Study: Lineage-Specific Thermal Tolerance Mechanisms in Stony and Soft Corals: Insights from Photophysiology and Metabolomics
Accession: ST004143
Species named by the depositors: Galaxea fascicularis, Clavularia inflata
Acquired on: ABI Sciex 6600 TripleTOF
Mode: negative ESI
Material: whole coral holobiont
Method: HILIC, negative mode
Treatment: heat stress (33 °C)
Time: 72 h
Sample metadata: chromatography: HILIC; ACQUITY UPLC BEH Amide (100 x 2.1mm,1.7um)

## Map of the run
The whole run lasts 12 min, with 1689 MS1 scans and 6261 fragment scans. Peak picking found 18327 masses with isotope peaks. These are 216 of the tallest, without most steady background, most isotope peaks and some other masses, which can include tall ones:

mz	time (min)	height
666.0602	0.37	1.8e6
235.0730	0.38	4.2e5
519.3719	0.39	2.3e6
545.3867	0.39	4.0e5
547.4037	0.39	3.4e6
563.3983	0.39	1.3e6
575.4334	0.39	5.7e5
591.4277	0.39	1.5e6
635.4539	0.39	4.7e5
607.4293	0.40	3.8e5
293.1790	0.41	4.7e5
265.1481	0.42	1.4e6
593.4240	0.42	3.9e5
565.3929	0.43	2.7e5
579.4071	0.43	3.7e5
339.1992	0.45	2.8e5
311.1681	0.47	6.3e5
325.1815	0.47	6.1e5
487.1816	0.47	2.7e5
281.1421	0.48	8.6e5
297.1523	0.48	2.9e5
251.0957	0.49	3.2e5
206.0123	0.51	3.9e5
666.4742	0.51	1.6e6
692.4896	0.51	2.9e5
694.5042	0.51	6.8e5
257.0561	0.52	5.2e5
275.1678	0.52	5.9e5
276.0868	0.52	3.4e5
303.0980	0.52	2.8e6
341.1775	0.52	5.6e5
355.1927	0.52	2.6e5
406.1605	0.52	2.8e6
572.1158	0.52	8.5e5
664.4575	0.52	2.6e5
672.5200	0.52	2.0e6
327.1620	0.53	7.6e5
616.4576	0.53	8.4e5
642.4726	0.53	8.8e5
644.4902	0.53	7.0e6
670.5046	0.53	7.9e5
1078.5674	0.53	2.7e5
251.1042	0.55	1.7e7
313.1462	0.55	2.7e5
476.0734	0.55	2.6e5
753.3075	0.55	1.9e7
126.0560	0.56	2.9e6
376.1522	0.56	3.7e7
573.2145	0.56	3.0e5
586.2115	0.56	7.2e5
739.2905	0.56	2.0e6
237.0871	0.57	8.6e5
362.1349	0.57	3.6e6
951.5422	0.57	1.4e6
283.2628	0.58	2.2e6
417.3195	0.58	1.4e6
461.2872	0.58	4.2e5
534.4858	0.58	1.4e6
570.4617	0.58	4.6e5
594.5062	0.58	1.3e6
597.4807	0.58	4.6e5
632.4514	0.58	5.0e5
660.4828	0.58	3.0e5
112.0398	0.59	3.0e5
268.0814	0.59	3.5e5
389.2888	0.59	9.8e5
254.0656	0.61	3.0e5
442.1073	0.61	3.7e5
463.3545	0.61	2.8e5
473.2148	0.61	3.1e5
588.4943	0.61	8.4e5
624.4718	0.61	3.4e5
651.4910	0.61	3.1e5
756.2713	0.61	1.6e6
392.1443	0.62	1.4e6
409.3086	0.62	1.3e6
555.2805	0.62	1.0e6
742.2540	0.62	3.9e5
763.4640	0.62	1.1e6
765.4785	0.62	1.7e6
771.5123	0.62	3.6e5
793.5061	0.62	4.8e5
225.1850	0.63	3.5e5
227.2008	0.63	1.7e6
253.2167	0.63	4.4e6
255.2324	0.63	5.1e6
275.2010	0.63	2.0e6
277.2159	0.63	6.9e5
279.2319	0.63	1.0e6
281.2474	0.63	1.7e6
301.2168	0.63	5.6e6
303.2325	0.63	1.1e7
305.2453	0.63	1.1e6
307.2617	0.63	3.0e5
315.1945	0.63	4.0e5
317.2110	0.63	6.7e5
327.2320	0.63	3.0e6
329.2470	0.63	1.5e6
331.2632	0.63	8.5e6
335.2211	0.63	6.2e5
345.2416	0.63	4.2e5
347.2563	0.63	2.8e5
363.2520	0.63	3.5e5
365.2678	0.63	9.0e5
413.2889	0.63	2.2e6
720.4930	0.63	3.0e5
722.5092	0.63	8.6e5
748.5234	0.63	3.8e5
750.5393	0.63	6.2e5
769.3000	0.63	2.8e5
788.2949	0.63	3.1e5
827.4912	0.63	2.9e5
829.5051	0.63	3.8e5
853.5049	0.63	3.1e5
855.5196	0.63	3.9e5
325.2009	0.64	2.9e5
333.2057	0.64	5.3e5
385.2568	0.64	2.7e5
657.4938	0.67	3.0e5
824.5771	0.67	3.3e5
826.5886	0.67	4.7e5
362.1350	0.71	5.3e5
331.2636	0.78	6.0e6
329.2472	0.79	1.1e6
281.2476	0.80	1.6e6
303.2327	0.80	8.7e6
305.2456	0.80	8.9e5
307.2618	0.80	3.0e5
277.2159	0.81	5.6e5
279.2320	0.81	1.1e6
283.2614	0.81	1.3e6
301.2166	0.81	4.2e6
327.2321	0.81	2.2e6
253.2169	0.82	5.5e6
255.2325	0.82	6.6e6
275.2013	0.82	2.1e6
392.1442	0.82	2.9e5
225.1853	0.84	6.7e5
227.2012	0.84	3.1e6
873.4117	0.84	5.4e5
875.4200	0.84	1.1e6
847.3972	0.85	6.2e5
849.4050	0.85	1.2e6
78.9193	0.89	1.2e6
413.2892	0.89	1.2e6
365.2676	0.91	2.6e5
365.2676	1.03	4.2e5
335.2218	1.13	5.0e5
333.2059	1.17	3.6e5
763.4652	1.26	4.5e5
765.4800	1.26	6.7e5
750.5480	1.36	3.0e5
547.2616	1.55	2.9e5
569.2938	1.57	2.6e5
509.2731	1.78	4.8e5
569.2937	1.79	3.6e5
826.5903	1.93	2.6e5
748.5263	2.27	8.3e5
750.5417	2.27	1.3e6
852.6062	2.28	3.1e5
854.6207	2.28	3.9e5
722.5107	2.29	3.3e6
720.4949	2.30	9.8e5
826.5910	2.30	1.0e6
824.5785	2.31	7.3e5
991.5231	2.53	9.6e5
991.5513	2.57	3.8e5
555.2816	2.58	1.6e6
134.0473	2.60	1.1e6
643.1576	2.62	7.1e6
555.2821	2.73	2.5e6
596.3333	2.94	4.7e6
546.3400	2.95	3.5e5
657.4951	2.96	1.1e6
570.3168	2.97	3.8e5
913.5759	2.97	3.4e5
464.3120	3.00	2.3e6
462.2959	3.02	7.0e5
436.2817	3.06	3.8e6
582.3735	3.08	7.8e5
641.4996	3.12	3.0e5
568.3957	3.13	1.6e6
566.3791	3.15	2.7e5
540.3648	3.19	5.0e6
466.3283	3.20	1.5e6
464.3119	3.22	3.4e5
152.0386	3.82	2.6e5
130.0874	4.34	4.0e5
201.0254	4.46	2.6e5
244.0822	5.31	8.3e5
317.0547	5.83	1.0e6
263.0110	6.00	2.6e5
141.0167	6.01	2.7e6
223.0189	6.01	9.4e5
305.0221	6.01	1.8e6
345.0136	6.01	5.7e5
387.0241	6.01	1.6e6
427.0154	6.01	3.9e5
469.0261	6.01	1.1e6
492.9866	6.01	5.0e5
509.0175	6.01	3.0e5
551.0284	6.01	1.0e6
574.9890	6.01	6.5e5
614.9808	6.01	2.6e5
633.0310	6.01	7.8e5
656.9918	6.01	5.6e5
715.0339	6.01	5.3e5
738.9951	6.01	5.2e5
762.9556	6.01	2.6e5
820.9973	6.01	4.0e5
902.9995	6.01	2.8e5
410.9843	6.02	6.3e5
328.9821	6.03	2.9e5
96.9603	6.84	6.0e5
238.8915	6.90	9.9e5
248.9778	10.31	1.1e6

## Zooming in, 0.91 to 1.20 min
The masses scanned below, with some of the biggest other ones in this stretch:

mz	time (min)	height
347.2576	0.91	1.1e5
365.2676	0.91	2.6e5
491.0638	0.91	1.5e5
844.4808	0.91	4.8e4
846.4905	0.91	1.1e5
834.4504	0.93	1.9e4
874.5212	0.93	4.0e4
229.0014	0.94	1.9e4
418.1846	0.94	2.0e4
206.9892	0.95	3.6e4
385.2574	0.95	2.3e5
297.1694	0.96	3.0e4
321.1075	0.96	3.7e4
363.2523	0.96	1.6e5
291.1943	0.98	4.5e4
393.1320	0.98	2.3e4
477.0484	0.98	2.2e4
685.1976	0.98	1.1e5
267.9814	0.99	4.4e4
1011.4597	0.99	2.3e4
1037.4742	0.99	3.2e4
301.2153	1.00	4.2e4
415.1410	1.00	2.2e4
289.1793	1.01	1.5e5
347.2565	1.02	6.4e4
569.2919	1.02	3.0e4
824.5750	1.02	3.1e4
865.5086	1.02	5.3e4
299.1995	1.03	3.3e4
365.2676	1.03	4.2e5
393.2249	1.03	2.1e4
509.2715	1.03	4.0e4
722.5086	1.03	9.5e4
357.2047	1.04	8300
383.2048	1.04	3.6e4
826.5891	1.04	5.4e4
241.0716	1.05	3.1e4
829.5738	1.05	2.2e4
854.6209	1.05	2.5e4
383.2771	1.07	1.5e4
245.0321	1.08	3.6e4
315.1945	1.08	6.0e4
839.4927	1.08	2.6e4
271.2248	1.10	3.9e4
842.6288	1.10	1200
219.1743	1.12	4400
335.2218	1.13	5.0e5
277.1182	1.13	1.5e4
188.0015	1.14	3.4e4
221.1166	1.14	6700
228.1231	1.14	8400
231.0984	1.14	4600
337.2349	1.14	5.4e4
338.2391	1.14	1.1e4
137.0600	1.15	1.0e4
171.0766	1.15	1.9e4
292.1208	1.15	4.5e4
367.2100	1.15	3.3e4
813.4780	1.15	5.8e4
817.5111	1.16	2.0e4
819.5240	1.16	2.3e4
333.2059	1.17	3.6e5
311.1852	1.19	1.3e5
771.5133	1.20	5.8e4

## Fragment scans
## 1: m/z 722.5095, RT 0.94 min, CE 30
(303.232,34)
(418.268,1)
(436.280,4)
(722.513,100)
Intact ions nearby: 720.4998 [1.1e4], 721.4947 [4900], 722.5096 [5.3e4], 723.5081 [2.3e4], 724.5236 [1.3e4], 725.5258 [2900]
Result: Likely formula C41H74NO7P ([M-H]-, ion C41H73NO7P-). Likely class: Glycerophospholipids.
Peak formulas, by exact mass:
  722.513 precursor
  436.280 C21H43NO6P-
  303.232 C20H31O2-

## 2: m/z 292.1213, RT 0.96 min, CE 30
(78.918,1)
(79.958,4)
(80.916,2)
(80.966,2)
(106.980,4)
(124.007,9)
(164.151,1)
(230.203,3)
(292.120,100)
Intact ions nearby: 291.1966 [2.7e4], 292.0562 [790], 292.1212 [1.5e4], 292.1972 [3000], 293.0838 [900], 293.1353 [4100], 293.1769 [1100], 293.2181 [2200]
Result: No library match. Formula candidates: C12H22NO5S-, score 0.64. Top candidate: [M-H]- of C12H23NO5S. Assuming C12H22NO5S-: assigned product ions: 124.007 C2H6NO3S-, 106.980 C2H3O3S-, 80.966 HO3S-.

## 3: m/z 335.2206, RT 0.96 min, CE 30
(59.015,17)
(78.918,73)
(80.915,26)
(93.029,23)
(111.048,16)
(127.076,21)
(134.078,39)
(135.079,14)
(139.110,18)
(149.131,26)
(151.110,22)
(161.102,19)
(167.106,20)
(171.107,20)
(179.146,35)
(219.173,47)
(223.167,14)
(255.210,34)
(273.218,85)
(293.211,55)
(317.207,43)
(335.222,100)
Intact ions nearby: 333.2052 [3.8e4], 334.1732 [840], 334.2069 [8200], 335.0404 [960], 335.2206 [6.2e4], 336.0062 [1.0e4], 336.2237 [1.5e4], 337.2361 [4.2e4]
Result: Tentative composition C20H31O4-. Much of the strong signal is not assigned to this ion.

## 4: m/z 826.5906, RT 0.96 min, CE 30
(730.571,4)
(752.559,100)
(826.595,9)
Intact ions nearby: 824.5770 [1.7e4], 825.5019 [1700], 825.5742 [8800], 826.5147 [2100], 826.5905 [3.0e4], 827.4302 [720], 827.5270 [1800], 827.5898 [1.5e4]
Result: Ion formula C46H85NO9P-; adduct and structure open.
Peak formulas, by exact mass:
  826.595 precursor
  752.559 C43H79NO7P- loss of C3H6O2
  730.571 C41H81NO7P- loss of C5H4O2

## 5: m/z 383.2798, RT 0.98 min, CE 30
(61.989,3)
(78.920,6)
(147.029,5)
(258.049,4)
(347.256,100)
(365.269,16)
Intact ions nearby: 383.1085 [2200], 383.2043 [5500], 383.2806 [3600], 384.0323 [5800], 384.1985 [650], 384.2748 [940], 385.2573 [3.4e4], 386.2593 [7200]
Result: Likely formula C22H40O5 ([M-H]-, ion C22H39O5-). The spectrum may be mixed.
Possible structures for C22H40O5 [M-H]- (probability):
  CCCCC(C)CC(O)CCC1C(O)CC(=O)C1CCCCCCC(=O)O (in silico), p=0.07
  CCCCC(C)(O)CC=CC1C(O)CC(=O)C1CCCCCCC(O)CO, p=0.03
  CCCCC(C)(C)C(O)CCC1C(O)CC(=O)C1CCCCCCC(=O)O (in silico), p=0.03
  something else, p=0.87
Peak formulas, by exact mass:
  365.269 C22H37O4- loss of H2O
  347.256 C22H35O3- loss of 2 H2O
  147.029 C5H7O5-

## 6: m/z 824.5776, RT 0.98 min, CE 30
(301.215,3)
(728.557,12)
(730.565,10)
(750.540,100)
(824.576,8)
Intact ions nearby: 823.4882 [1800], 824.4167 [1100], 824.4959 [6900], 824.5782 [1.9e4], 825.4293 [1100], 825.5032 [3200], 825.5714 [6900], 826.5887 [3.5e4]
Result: Tentative composition C46H83NO9P-. Likely class: Glycerophospholipids.
Peak formulas, by exact mass:
  824.576 precursor
  750.540 C43H77NO7P- loss of C3H6O2
  728.557 C41H79NO7P- loss of C5H4O2

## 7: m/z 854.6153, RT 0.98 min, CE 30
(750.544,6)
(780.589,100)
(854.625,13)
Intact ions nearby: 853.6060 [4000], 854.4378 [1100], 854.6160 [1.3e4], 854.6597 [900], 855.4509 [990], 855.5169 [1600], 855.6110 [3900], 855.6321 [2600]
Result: A weak lead: PC O-38:5, C46H84NO7P, [M+CH3COO]-. What was isolated is the M+2 isotope of that ion.

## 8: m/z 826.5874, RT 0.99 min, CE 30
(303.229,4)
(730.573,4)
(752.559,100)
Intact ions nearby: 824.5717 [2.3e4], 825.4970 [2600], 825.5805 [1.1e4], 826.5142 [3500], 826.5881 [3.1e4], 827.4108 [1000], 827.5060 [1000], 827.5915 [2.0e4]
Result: Ion formula C46H85NO9P-; adduct and structure open. Likely class: Glycerophospholipids.
Peak formulas, by exact mass:
  752.559 C43H79NO7P- loss of C3H6O2
  730.573 C41H81NO7P- loss of C5H4O2

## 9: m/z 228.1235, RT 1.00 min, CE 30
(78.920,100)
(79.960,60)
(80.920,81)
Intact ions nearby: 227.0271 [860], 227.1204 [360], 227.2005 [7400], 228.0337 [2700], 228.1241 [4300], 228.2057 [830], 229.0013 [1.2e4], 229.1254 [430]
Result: Tentative composition C11H18NO4-. Much of the strong signal is not assigned to this ion.

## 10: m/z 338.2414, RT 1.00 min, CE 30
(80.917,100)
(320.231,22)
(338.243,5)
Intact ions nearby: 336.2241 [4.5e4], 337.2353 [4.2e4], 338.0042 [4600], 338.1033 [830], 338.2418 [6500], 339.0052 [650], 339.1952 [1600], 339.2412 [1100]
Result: Tentative composition C20H33O4-. What was isolated is the M+1 isotope of that ion.

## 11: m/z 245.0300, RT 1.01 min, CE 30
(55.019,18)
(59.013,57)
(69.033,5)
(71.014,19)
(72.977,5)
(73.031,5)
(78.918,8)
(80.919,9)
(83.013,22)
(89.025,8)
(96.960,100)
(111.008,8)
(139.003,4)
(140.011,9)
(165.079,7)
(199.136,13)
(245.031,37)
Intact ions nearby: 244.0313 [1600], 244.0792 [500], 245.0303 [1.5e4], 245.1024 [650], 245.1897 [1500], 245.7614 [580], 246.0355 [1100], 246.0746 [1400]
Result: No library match. No confident formula. Fragments with one fitting formula: 111.008 C5H3O3-, 89.025 C3H5O3-, 71.014 C3H3O2-, 59.013 C2H3O2-, 55.019 C3H3O-.

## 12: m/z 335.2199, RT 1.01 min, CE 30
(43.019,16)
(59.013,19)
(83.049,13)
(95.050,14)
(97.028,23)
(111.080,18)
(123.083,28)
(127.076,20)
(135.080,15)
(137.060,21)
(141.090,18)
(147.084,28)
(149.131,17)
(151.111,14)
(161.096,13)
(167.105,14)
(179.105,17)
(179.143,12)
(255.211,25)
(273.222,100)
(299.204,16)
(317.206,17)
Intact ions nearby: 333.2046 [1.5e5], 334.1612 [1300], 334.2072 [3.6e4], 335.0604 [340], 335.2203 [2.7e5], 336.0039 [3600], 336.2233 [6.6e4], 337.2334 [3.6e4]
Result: Ion formula C20H31O4-; adduct and structure open. This scan alone may not settle the call.

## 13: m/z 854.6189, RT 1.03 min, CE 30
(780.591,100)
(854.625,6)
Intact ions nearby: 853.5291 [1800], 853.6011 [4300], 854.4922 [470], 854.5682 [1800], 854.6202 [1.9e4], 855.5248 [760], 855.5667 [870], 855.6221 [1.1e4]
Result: Likely formula C46H86NO7P ([M+CH3COO]-, ion C48H89NO9P-). Likely class: Glycerophospholipids.
Peak formulas, by exact mass:
  854.625 precursor
  780.591 C45H83NO7P- loss of C3H6O2

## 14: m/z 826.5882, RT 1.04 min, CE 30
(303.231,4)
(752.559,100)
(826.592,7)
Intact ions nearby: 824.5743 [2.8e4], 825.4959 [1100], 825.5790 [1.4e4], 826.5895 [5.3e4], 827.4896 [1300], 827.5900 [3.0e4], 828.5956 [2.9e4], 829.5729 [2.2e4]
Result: Ion formula C46H85NO9P-; adduct and structure open.
Peak formulas, by exact mass:
  826.592 precursor
  752.559 C43H79NO7P- loss of C3H6O2
  303.231 C20H31O2-

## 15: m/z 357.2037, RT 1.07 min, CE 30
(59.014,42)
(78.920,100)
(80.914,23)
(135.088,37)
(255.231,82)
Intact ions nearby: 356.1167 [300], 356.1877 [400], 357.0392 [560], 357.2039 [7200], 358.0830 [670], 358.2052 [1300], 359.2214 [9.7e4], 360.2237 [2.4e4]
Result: Tentative composition C22H29O4-. This scan alone may not settle the call. Much of the strong signal is not assigned to this ion.

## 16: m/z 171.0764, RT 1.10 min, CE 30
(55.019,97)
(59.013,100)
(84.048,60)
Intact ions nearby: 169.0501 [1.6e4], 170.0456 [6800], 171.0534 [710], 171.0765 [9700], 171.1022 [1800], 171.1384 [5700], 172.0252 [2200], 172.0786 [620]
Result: Ion formula C7H11N2O3-; adduct and structure open. This scan alone may not settle the call.

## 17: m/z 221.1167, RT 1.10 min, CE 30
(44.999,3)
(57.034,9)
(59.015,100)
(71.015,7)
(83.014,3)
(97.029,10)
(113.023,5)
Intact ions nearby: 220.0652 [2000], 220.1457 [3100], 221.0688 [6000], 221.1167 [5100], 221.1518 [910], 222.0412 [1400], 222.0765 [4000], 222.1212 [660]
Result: Ion formula C13H17O3-; adduct and structure open.
Peak formulas, by exact mass:
  113.023 C5H5O3- loss of C8H12
  97.029 C5H5O2- loss of C8H12O
  71.015 C3H3O2- loss of C10H14O
  59.015 C2H3O2- loss of C11H14O
  57.034 C3H5O- loss of C10H12O2

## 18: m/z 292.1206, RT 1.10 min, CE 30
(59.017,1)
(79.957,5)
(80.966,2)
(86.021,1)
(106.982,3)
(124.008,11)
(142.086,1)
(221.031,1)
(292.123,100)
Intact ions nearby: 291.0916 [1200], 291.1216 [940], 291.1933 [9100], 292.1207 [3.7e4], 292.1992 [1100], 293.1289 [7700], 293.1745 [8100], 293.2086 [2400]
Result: Ion formula C12H22NO5S-; adduct and structure open. This scan alone may not settle the call.

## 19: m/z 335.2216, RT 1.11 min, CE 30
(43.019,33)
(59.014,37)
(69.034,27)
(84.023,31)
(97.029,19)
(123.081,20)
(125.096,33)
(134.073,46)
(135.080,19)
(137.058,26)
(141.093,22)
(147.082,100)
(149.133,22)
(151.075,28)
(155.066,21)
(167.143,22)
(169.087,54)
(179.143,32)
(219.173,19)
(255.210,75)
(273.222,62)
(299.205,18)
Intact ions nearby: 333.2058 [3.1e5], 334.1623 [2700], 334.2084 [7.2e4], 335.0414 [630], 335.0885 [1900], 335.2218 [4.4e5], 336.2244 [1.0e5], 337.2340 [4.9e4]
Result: Likely formula C20H32O4 ([M-H]-, ion C20H31O4-).
Peak formulas, by exact mass:
  273.222 C19H29O- loss of CH2O3
  179.143 C12H19O- loss of C8H12O3
  169.087 C9H13O3- loss of C11H18O
  167.143 C11H19O- loss of C9H12O3
  151.075 C9H11O2- loss of C11H20O2
  149.133 C11H17- loss of C9H14O4
  147.082 C10H11O- loss of C10H20O3
  134.073 C9H10O-•
  125.096 C8H13O-
  123.081 C8H11O-
  97.029 C5H5O2-
  69.034 C4H5O-
  59.014 C2H3O2-
  43.019 C2H3O-

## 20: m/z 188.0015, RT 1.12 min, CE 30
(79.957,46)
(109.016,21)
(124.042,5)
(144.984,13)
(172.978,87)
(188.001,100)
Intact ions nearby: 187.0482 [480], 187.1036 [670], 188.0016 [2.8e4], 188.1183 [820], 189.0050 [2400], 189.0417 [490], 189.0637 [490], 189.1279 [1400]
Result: Ion formula C6H6NO4S-; adduct and structure open.
Peak formulas, by exact mass:
  188.001 precursor
  172.978 C5H3NO4S-•
  144.984 C4H3NO3S-•
  109.016 C5H3NO2-•

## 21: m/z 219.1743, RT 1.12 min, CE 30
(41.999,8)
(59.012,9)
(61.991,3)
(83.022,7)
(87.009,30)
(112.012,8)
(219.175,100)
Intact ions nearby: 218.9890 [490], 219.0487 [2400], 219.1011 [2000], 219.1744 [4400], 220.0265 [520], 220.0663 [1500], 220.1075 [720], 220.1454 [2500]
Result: Tentative composition C15H23O-. Possibly formed in the source. The spectrum may be mixed.

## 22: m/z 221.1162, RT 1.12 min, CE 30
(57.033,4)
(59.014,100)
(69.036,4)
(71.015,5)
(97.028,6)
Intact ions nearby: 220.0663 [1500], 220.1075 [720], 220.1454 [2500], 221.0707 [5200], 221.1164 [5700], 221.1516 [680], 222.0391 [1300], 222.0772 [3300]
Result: Tentative composition C11H18NaO3-. Another ion of the same compound would help confirm this. The spectrum may be mixed.
Peak formulas, by exact mass:
  97.028 C3H6NaO2- loss of C8H12O
  71.015 C3H3O2- loss of C8H15NaO
  59.014 C2H3O2- loss of C9H15NaO

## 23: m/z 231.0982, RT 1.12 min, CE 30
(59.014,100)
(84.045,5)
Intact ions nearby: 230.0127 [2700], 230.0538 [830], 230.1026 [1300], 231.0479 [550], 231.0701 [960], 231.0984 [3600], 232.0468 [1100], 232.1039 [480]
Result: Likely formula C9H16N2O5 ([M-H]-, ion C9H15N2O5-).
Peak formulas, by exact mass:
  84.045 C4H6NO- loss of C5H9NO4
  59.014 C2H3O2- loss of C7H12N2O3

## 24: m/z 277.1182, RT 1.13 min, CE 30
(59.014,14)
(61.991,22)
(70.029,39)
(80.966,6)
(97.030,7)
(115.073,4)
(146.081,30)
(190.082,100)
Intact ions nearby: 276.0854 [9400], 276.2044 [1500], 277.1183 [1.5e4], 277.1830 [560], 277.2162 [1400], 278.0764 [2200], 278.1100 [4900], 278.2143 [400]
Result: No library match. No confident formula. Fragments with one fitting formula: 70.029 C3H4NO-, 59.014 C2H3O2-.

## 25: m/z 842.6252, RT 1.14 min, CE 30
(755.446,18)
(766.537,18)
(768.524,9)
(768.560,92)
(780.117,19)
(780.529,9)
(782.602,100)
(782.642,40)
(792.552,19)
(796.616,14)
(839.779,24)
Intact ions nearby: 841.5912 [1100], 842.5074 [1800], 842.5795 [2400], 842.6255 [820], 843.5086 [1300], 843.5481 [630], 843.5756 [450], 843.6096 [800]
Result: Tentative composition C47H89NO9P-. The spectrum may be mixed.

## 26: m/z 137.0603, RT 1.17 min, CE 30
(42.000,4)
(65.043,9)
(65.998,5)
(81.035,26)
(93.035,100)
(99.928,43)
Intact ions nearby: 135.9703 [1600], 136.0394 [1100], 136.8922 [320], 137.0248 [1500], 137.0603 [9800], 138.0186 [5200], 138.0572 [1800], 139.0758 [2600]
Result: Comes out with scan 12, which has this ion among its fragments, so it may be a piece formed before the scan. From this scan alone: Tentative composition C8H9O2-. This scan alone may not settle the call.

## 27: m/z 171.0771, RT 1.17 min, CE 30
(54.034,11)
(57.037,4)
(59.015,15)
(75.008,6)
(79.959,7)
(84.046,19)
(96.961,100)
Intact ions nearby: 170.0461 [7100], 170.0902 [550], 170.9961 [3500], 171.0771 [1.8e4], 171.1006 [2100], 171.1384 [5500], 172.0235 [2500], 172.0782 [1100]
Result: Ion formula C7H11N2O3-; adduct and structure open. This scan alone may not settle the call. Much of the strong signal is not assigned to this ion.

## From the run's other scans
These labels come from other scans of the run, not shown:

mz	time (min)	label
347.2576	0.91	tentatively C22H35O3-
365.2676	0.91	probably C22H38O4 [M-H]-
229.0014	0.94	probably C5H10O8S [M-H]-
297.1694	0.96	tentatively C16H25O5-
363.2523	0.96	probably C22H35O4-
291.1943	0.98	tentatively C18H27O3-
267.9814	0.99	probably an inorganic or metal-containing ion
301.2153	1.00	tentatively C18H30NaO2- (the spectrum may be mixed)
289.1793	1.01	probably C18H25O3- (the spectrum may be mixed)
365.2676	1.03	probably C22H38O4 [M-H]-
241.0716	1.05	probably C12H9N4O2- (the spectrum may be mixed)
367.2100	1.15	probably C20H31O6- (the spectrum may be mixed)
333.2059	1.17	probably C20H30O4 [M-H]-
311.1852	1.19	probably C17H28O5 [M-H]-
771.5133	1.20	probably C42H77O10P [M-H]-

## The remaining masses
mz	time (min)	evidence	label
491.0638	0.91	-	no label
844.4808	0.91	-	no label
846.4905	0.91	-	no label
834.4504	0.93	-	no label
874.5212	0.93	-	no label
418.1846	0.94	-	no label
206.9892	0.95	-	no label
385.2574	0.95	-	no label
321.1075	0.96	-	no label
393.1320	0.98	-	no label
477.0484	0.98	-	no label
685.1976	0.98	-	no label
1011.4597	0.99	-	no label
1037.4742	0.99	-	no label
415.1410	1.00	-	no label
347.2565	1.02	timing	probably [M-H-H2O]- of the molecule that gives 365.2676 (C22H38O4)
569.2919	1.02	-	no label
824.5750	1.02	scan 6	tentatively C46H83NO9P-
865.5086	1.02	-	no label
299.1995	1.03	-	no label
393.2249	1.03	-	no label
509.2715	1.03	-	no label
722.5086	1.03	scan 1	probably C41H74NO7P [M-H]-
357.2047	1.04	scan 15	tentatively C22H29O4- (the spectrum may be mixed)
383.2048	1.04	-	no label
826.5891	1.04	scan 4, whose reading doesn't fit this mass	no label
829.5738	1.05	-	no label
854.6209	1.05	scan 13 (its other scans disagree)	probably C46H86NO7P [M+CH3COO]-
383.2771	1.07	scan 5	probably C22H40O5 [M-H]- (the spectrum may be mixed)
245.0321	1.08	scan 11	no label
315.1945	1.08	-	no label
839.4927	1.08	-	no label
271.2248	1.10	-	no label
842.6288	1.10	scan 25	tentatively C47H89NO9P- (the spectrum may be mixed)
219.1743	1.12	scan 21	tentatively C15H23O- (the spectrum may be mixed)
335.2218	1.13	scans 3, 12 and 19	probably C20H32O4 [M-H]-
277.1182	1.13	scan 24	no label
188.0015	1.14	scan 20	C6H6NO4S-
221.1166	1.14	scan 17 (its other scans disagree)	C13H17O3-
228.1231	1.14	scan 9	tentatively C11H18NO4- (the spectrum may be mixed)
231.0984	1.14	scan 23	probably C9H16N2O5 [M-H]-
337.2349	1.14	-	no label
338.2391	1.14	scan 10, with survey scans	probably an isotope peak of 337.2349
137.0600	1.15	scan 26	tentatively C8H9O2-
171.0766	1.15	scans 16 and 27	probably C7H11N2O3-
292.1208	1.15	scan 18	probably C12H22NO5S-
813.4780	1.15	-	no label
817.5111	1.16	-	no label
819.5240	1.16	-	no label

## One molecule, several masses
- At 1.03 min, 2 masses probably come from one molecule, C22H38O4: 365.2676 [M-H]- and 347.2565 [M-H-H2O]-.